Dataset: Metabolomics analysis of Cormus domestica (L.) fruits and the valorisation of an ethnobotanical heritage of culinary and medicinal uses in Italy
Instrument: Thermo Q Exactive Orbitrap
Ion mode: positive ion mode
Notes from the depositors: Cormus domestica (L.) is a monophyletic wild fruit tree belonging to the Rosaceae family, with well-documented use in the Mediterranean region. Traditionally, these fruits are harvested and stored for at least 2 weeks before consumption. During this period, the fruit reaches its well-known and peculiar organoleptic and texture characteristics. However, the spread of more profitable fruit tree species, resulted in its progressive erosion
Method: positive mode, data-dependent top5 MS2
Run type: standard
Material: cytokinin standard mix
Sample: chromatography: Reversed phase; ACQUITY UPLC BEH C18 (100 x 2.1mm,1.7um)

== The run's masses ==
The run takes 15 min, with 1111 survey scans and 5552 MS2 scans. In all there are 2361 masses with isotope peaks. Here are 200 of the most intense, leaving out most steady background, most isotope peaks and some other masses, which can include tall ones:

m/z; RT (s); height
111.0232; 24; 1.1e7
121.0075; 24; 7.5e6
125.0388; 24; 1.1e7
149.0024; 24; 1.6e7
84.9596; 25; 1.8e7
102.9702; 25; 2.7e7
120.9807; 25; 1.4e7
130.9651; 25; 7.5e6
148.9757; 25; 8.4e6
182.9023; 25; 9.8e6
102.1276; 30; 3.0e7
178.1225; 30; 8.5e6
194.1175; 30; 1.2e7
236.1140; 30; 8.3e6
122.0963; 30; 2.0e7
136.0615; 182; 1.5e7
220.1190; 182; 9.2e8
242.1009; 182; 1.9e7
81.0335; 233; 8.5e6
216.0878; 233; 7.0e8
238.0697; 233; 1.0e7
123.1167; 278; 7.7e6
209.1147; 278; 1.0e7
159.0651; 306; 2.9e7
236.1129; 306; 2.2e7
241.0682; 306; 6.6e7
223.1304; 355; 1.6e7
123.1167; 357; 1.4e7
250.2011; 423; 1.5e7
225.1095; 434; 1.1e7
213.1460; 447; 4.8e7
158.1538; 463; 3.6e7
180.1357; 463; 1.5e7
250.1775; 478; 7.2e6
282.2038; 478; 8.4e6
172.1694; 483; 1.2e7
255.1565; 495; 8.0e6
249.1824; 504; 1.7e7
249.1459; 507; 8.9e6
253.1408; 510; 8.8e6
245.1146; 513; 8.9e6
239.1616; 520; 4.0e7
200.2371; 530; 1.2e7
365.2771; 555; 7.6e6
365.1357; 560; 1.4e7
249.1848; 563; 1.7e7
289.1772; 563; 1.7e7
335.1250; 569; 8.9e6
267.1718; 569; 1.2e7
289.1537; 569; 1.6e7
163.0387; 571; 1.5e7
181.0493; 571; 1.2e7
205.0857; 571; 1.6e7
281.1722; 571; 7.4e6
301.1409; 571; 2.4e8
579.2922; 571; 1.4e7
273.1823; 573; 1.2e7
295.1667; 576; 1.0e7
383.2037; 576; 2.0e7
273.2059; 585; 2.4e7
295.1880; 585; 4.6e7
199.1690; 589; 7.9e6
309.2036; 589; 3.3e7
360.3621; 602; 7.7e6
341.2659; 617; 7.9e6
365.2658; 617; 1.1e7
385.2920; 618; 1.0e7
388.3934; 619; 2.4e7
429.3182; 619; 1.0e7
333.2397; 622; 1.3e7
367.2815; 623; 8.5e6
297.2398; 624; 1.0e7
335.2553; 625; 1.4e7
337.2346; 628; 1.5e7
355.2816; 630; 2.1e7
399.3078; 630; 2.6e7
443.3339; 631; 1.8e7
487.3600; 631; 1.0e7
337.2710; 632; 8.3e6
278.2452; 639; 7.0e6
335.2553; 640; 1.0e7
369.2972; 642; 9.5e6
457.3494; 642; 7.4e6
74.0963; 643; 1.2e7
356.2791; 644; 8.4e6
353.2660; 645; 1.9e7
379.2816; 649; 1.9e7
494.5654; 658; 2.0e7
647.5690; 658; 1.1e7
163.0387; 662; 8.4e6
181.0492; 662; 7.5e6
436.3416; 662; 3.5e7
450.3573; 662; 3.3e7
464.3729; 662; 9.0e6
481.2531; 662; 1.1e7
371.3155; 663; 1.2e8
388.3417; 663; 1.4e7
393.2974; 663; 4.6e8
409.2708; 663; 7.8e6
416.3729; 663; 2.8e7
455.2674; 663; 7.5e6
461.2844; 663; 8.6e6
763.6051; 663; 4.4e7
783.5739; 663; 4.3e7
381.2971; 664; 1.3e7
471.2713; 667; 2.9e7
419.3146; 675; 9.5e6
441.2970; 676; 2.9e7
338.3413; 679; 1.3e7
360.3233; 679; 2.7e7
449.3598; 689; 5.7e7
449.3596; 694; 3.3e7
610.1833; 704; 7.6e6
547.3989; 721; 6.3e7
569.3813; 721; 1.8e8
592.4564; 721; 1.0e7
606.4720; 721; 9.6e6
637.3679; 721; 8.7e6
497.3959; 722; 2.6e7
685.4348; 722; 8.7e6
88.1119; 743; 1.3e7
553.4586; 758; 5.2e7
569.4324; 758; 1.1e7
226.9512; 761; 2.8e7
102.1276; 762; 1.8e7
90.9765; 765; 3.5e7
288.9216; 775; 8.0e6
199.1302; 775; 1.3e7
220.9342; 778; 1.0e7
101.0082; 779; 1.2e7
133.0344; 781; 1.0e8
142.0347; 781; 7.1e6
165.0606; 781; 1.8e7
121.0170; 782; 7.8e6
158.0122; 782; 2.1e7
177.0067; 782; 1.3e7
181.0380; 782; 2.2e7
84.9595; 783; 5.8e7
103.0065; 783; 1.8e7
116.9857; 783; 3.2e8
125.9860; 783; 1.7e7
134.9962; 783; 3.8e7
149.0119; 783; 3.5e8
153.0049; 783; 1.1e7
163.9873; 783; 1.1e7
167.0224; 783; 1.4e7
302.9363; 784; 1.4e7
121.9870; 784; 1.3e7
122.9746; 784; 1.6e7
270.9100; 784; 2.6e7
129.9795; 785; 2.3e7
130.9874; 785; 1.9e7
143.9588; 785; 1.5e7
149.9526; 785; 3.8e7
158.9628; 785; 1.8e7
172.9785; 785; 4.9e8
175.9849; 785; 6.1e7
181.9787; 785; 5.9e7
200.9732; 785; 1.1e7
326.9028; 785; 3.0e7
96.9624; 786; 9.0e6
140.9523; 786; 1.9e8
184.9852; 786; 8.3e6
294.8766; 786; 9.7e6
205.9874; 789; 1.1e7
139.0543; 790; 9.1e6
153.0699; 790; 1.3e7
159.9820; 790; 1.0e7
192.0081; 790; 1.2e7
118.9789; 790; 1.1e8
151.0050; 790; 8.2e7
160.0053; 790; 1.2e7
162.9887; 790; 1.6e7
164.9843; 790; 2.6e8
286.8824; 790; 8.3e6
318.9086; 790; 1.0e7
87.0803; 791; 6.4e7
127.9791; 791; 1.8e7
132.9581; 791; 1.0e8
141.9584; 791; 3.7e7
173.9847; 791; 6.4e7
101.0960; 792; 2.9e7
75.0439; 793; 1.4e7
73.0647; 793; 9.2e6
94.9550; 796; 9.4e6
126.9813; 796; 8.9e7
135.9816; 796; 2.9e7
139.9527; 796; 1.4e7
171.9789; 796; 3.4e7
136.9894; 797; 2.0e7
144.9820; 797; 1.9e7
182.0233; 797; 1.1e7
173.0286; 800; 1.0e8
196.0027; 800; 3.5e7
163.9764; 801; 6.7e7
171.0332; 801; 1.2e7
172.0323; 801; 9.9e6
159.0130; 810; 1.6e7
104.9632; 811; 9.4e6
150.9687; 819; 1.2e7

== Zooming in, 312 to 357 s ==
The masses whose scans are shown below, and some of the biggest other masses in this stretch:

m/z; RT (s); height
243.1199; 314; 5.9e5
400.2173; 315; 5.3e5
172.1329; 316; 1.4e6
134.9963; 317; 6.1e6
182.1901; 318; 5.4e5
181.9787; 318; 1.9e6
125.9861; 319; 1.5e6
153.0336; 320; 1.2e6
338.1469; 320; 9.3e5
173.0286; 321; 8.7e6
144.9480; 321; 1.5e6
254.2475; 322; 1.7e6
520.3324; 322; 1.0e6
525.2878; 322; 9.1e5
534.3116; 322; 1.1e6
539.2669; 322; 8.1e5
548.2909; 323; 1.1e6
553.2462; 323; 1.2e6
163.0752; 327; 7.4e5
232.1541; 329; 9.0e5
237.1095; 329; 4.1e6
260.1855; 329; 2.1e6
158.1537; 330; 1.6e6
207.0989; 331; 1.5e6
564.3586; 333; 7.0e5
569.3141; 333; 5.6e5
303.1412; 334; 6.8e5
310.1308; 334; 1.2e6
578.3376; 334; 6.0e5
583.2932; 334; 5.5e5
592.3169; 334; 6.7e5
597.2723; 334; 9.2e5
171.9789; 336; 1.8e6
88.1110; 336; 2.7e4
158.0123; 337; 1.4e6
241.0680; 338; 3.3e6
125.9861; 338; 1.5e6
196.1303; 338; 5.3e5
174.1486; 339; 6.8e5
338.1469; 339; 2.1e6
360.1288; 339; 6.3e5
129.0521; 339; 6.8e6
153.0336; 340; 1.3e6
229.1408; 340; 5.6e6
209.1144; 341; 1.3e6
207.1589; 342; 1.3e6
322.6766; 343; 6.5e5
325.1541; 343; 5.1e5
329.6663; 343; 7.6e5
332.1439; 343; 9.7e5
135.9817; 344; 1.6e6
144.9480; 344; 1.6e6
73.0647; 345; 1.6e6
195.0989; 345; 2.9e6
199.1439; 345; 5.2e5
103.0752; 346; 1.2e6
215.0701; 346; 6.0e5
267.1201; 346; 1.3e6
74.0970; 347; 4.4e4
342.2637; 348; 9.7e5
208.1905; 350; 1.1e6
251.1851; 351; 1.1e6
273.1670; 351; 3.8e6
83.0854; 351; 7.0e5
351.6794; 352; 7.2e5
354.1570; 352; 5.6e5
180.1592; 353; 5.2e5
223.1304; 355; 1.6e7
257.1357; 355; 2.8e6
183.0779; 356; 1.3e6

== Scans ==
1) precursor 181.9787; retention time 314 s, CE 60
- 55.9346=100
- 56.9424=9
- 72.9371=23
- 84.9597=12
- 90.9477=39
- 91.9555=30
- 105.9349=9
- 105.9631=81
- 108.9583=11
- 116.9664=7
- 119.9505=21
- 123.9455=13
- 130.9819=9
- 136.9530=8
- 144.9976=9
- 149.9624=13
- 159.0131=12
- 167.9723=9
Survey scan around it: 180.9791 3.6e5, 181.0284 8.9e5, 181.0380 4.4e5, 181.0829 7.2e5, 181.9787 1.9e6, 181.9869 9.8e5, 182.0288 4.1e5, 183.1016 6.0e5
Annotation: Reads as inorganic or metal-containing ion. Confidence 0.80. The spectrum may be mixed.

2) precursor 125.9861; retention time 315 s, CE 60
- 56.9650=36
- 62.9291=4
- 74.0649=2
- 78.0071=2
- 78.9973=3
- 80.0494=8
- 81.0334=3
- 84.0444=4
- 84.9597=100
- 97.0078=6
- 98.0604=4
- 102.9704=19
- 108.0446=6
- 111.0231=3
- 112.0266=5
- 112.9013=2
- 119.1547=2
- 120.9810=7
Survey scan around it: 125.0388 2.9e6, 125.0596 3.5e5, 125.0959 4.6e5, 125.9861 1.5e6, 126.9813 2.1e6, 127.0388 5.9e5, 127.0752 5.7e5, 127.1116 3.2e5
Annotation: Likely calcium adduct ion: CaC3H4NO2+. Confidence 0.65.

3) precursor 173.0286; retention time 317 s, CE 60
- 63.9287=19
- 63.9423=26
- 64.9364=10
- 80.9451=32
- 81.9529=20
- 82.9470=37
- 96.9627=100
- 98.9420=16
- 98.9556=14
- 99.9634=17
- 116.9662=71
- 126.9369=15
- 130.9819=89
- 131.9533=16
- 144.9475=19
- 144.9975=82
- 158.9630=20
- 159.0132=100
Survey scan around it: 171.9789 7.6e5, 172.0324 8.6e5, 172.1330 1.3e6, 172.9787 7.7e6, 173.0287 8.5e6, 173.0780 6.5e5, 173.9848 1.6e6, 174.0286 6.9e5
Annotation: Reads as inorganic or metal-containing ion. Confidence 0.80. The spectrum may be mixed.

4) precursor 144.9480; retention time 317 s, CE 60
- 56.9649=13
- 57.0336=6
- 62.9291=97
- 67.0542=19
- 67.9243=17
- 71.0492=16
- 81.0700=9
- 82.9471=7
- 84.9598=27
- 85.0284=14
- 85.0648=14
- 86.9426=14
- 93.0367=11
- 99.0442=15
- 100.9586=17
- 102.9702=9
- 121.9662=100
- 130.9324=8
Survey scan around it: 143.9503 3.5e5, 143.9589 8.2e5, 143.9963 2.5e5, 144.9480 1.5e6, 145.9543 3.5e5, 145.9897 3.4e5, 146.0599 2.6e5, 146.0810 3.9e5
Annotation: Reads as inorganic or metal-containing ion. Confidence 0.80.

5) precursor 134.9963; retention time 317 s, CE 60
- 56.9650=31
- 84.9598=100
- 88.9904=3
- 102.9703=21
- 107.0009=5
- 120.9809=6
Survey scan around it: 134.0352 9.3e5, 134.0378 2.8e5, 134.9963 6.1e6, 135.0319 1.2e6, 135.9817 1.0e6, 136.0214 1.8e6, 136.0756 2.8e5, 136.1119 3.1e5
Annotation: Likely calcium adduct ion: CaC2H7O4+. Confidence 0.78.

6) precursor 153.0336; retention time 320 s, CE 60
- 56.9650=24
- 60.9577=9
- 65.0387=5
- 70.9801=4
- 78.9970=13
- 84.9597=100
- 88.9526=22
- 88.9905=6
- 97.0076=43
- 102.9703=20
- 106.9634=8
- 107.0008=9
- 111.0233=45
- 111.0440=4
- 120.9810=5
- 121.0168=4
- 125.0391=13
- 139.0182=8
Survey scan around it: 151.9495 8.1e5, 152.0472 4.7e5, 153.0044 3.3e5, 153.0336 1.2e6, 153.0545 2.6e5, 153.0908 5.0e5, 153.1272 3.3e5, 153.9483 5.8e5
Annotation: Mass differences fit C2H2O to 111.0233. Formula: undetermined. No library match. The spectrum may be mixed.

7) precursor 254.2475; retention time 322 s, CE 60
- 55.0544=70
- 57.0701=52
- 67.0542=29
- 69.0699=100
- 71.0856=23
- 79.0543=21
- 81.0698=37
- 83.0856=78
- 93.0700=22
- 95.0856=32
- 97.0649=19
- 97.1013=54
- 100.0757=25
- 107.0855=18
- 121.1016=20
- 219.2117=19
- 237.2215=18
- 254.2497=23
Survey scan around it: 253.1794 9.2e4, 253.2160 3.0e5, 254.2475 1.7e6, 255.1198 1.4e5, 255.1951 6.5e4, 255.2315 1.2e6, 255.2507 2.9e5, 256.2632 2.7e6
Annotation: A weak lead: FA 16:1 amide, C16H31NO, [M+H]+. Confidence 0.66.
Fragment ions: 55.0544 C4H7+; 57.0701 C4H9+; 67.0542 C5H7+; 69.0699 C5H9+; 71.0856 C5H11+; 79.0543 C6H7+; 81.0698 C6H9+; 83.0856 C6H11+; 93.0700 C7H9+; 95.0856 C7H11+; 97.0649 C6H9O+; 97.1013 C7H13+; 100.0757 C5H10NO+; 107.0855 C8H11+; 121.1016 C9H13+; 219.2117 C16H27+ loss of H2O + NH3; 237.2215 C16H29O+ loss of NH3; 254.2497 precursor

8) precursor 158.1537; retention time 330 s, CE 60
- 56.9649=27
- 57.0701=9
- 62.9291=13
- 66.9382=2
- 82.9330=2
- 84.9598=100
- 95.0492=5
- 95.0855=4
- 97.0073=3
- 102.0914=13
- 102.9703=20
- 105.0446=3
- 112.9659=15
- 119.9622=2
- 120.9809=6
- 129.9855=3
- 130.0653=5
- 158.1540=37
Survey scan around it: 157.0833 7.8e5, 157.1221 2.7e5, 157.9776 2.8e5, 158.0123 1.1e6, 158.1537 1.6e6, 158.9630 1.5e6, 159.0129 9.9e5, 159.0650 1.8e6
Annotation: Ion formula probably C9H20NO+. Some main peaks are unassigned, so the spectrum may be mixed. The spectrum may be mixed.

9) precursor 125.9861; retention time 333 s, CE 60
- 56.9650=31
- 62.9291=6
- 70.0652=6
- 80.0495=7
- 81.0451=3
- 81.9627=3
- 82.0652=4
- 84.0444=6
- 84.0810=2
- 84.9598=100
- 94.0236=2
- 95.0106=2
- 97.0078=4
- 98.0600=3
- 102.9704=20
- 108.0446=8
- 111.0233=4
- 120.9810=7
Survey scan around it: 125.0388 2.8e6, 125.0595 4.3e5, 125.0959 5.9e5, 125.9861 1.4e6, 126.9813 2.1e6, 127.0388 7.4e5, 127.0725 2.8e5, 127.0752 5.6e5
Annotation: Likely calcium adduct ion: CaC3H4NO2+. Confidence 0.65.

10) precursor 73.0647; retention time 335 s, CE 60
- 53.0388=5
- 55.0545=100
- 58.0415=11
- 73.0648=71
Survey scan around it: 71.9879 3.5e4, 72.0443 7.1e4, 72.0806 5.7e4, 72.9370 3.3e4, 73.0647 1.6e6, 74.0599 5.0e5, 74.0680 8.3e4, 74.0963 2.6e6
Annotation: Likely formula C4H8O ([M+H]+, ion C4H9O+). Confidence 0.95.
Fragment ions: 55.0545 C4H7+ loss of H2O; 73.0648 precursor
Candidates for C4H8O [M+H]+, with the chance of each: 29% Butanone, CCC(C)=O; 11% 2-methylpropanal, CC(C)C=O; 60% not listed

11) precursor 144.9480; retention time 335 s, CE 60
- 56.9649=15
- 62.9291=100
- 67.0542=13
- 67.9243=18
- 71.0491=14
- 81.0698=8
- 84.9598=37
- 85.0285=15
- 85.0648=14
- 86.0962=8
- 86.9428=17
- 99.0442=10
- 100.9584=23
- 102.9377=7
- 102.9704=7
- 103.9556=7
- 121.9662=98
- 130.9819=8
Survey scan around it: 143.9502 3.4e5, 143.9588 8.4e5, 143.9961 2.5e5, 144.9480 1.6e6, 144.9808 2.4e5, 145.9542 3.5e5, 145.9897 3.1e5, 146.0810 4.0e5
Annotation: Reads as inorganic or metal-containing ion. Confidence 0.80.

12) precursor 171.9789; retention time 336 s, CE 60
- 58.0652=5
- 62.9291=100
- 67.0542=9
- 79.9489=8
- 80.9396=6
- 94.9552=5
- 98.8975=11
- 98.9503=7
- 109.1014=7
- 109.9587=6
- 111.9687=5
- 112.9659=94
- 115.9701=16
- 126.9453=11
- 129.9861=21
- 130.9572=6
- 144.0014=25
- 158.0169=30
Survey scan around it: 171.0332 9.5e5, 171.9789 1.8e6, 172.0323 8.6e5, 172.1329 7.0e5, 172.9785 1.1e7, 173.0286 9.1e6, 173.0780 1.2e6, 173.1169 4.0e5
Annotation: Reads as inorganic or metal-containing ion. Confidence 0.80. The spectrum may be mixed.

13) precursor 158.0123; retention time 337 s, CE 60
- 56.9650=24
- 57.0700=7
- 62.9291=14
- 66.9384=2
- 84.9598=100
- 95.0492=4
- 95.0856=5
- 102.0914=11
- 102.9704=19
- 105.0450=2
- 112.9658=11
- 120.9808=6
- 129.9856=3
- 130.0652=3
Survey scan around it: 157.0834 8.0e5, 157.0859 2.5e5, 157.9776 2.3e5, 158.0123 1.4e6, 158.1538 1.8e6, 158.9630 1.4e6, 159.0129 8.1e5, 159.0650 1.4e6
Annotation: Reads as inorganic or metal-containing ion. Confidence 0.80. The spectrum may be mixed.

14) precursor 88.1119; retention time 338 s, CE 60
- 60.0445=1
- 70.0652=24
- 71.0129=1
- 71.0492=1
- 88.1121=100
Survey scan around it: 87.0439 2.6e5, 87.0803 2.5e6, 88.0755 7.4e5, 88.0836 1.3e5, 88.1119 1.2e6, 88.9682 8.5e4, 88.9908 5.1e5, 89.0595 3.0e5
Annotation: Ion formula probably C5H14N+.

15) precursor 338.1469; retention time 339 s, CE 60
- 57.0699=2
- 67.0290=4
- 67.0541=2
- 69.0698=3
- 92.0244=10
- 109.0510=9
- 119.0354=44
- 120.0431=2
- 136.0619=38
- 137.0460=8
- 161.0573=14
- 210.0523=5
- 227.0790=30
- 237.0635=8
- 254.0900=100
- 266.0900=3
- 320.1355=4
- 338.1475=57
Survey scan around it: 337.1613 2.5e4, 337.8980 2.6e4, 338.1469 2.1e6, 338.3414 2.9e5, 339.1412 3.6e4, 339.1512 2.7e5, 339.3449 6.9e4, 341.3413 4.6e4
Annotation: Formula: undetermined. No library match.

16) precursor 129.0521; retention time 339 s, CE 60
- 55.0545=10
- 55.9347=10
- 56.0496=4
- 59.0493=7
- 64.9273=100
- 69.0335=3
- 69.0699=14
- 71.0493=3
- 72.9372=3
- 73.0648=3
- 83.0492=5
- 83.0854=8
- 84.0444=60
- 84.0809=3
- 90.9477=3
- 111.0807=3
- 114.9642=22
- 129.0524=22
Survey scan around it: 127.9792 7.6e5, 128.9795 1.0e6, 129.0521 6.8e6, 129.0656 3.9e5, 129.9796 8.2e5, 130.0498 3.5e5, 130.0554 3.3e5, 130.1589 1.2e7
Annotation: Ion formula probably C4H10NaO3+. Some main peaks are unassigned, so the spectrum may be mixed.

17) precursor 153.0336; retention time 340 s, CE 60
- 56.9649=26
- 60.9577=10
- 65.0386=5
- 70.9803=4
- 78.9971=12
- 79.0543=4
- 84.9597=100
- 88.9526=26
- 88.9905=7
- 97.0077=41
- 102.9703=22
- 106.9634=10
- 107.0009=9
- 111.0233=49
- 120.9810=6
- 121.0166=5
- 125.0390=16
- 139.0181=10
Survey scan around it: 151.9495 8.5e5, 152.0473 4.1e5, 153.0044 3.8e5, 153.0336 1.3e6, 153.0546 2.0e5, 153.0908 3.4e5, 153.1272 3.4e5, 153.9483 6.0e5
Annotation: Mass differences fit C2H2O to 111.0233. Formula: undetermined. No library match. The spectrum may be mixed.

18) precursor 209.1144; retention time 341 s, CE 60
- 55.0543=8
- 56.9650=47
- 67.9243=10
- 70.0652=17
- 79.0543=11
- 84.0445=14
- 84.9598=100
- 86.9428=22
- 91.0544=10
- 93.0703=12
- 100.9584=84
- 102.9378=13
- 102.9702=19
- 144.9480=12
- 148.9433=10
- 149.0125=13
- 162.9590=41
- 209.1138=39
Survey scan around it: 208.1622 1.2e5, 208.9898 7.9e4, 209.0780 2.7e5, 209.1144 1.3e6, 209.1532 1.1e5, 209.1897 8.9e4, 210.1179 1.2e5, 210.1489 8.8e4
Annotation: Formula: undetermined. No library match.

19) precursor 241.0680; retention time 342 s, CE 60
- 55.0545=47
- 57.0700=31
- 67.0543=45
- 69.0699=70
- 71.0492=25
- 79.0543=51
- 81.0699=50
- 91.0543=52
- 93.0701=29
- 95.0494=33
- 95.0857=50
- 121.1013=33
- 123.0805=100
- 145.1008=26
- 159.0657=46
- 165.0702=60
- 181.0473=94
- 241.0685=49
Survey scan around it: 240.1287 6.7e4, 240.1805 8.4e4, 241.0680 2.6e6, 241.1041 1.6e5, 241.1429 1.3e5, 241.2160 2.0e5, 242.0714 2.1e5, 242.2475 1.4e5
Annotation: [M+Na]+ of C9H14O6; a weak lead is triacetin, CC(=O)OCC(COC(C)=O)OC(C)=O or something close to it. This scan alone may not settle the call. Confidence 0.56.
Fragment ions: 55.0545 C4H7+; 57.0700 C4H9+; 67.0543 C5H7+; 69.0699 C5H9+; 71.0492 C4H7O+; 79.0543 C6H7+; 81.0699 C6H9+; 91.0543 C7H7+; 93.0701 C7H9+; 95.0494 C6H7O+; 95.0857 C7H11+; 123.0805 C8H11O+; 159.0657 C7H11O4+ loss of C2H3NaO2; 181.0473 C7H10NaO4+ loss of C2H4O2; 241.0685 precursor
Candidates for C9H14O6 [M+Na]+, with the chance of each: 25% triacetin, CC(=O)OCC(COC(C)=O)OC(C)=O; 75% not listed

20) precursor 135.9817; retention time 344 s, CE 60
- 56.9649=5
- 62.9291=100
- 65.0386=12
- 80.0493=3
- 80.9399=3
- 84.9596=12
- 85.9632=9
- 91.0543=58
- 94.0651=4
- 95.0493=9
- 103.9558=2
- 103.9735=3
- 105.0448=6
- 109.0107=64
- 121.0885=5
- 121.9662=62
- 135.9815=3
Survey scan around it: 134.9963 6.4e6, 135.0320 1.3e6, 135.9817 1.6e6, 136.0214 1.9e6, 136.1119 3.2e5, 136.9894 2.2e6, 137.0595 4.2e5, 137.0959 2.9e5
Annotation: Reads as inorganic or metal-containing ion. Confidence 0.80. The spectrum may be mixed.

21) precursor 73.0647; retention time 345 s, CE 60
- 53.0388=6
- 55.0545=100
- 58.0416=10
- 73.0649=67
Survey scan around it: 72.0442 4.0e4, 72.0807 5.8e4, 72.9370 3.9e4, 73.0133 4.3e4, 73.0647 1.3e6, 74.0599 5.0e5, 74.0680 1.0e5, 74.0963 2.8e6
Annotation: Likely formula C4H8O ([M+H]+, ion C4H9O+). Confidence 0.95.
Fragment ions: 55.0545 C4H7+ loss of H2O; 73.0649 precursor
Candidates for C4H8O [M+H]+, with the chance of each: 29% Butanone, CCC(C)=O; 11% 2-methylpropanal, CC(C)C=O; 60% not listed

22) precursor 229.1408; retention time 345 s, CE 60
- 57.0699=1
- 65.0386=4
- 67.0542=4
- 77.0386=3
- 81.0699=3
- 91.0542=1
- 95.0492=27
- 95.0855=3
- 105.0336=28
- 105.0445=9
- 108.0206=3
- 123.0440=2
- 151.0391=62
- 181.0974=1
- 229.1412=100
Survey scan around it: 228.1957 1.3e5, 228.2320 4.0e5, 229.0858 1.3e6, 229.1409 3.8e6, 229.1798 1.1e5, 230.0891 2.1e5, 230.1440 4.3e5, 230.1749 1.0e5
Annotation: Ion formula probably C10H22NaO4+.

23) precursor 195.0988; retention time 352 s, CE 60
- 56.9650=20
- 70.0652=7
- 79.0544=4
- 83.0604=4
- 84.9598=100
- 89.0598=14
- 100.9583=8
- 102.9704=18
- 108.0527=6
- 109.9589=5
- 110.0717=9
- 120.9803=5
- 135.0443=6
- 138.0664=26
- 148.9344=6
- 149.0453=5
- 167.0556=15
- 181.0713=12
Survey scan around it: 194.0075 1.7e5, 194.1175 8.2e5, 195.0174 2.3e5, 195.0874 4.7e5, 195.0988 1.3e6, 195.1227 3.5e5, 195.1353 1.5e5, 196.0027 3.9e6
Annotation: Ion formula probably C9H16NaO3+. Another ion of the same compound would help confirm this. Some main peaks are unassigned, so the spectrum may be mixed. The spectrum may be mixed.

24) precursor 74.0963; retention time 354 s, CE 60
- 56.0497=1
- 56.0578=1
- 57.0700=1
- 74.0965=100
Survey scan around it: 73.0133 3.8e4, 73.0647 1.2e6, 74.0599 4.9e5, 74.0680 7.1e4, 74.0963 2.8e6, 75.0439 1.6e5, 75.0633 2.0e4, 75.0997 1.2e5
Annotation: Ion formula C4H12N+; adduct and structure open.

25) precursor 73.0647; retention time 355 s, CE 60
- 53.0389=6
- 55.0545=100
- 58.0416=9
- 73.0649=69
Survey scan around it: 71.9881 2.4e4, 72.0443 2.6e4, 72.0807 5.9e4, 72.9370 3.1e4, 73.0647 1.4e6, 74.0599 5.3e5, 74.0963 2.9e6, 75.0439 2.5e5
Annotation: Likely formula C4H8O ([M+H]+, ion C4H9O+). Confidence 0.95.
Fragment ions: 55.0545 C4H7+ loss of H2O; 73.0649 precursor
Candidates for C4H8O [M+H]+, with the chance of each: 29% Butanone, CCC(C)=O; 11% 2-methylpropanal, CC(C)C=O; 60% not listed

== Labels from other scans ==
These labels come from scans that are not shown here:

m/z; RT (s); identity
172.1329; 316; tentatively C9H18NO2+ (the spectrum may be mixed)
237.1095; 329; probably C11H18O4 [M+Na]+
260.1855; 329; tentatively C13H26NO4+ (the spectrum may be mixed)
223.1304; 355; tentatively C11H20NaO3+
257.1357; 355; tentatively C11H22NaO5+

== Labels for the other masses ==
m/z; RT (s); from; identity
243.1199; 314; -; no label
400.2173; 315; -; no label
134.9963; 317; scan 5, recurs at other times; probably a calcium adduct ion (perhaps background, or a peak's tail)
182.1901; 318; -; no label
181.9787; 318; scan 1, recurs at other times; probably an inorganic or metal-containing ion (perhaps background, or a peak's tail)
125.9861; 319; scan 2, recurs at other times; probably a calcium adduct ion (perhaps background, or a peak's tail)
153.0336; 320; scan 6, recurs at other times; no label (perhaps background, or a peak's tail)
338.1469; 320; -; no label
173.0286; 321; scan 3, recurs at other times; probably an inorganic or metal-containing ion (perhaps background, or a peak's tail)
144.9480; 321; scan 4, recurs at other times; probably an inorganic or metal-containing ion (perhaps background, or a peak's tail)
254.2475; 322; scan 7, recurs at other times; tentatively FA 16:1 amide, C16H31NO [M+H]+, usually a lab contaminant (perhaps background, or a peak's tail)
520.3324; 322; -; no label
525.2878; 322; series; likely a PEG-type polymer or detergent, one of a series with steps of C2H4O
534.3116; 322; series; likely a PEG-type polymer or detergent, one of a series with steps of C2H4O
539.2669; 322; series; likely a PEG-type polymer or detergent, one of a series with steps of C2H4O
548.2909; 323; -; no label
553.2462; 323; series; likely a PEG-type polymer or detergent, one of a series with steps of C2H4O
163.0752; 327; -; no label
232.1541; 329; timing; probably [M+NH4]+ of the molecule that gives 237.1095 (C11H18O4)
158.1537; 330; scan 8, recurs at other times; tentatively C9H20NO+ (the spectrum may be mixed) (perhaps background, or a peak's tail)
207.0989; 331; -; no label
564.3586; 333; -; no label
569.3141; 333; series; likely a PEG-type polymer or detergent, one of a series with steps of C2H4O
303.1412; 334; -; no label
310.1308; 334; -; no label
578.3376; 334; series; likely a PEG-type polymer or detergent, one of a series with steps of C2H4O
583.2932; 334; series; likely a PEG-type polymer or detergent, one of a series with steps of C2H4O
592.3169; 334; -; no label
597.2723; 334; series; likely a PEG-type polymer or detergent, one of a series with steps of C2H4O
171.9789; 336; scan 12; probably an inorganic or metal-containing ion
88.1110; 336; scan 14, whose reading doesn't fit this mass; no label
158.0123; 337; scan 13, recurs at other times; probably an inorganic or metal-containing ion (perhaps background, or a peak's tail)
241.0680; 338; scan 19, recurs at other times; tentatively triacetin or an isomer, C9H14O6 [M+Na]+ (perhaps background, or a peak's tail)
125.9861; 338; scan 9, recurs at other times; probably a calcium adduct ion (perhaps background, or a peak's tail)
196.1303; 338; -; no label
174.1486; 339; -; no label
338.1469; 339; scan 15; no label
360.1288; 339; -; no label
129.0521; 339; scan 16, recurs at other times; tentatively C4H10NaO3+ (the spectrum may be mixed) (perhaps background, or a peak's tail)
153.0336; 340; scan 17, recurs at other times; no label (perhaps background, or a peak's tail)
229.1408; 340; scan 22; tentatively C10H22NaO4+
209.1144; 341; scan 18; no label
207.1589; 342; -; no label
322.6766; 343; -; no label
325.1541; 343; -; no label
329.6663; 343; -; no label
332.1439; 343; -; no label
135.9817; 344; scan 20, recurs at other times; probably an inorganic or metal-containing ion (perhaps background, or a peak's tail)
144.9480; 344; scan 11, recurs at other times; probably an inorganic or metal-containing ion (perhaps background, or a peak's tail)
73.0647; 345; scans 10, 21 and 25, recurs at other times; probably C4H8O [M+H]+ (perhaps background, or a peak's tail)
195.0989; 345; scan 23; tentatively C9H16NaO3+ (the spectrum may be mixed)
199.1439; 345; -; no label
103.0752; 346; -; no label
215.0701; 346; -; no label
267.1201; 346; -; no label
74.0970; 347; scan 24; probably C4H12N+
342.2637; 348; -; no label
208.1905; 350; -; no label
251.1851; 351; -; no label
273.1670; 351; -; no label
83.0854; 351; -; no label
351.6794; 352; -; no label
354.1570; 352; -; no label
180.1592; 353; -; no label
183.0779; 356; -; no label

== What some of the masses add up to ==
- At 329 s, 2 masses probably come from one molecule, C11H18O4: 237.1095 [M+Na]+ and 232.1541 [M+NH4]+.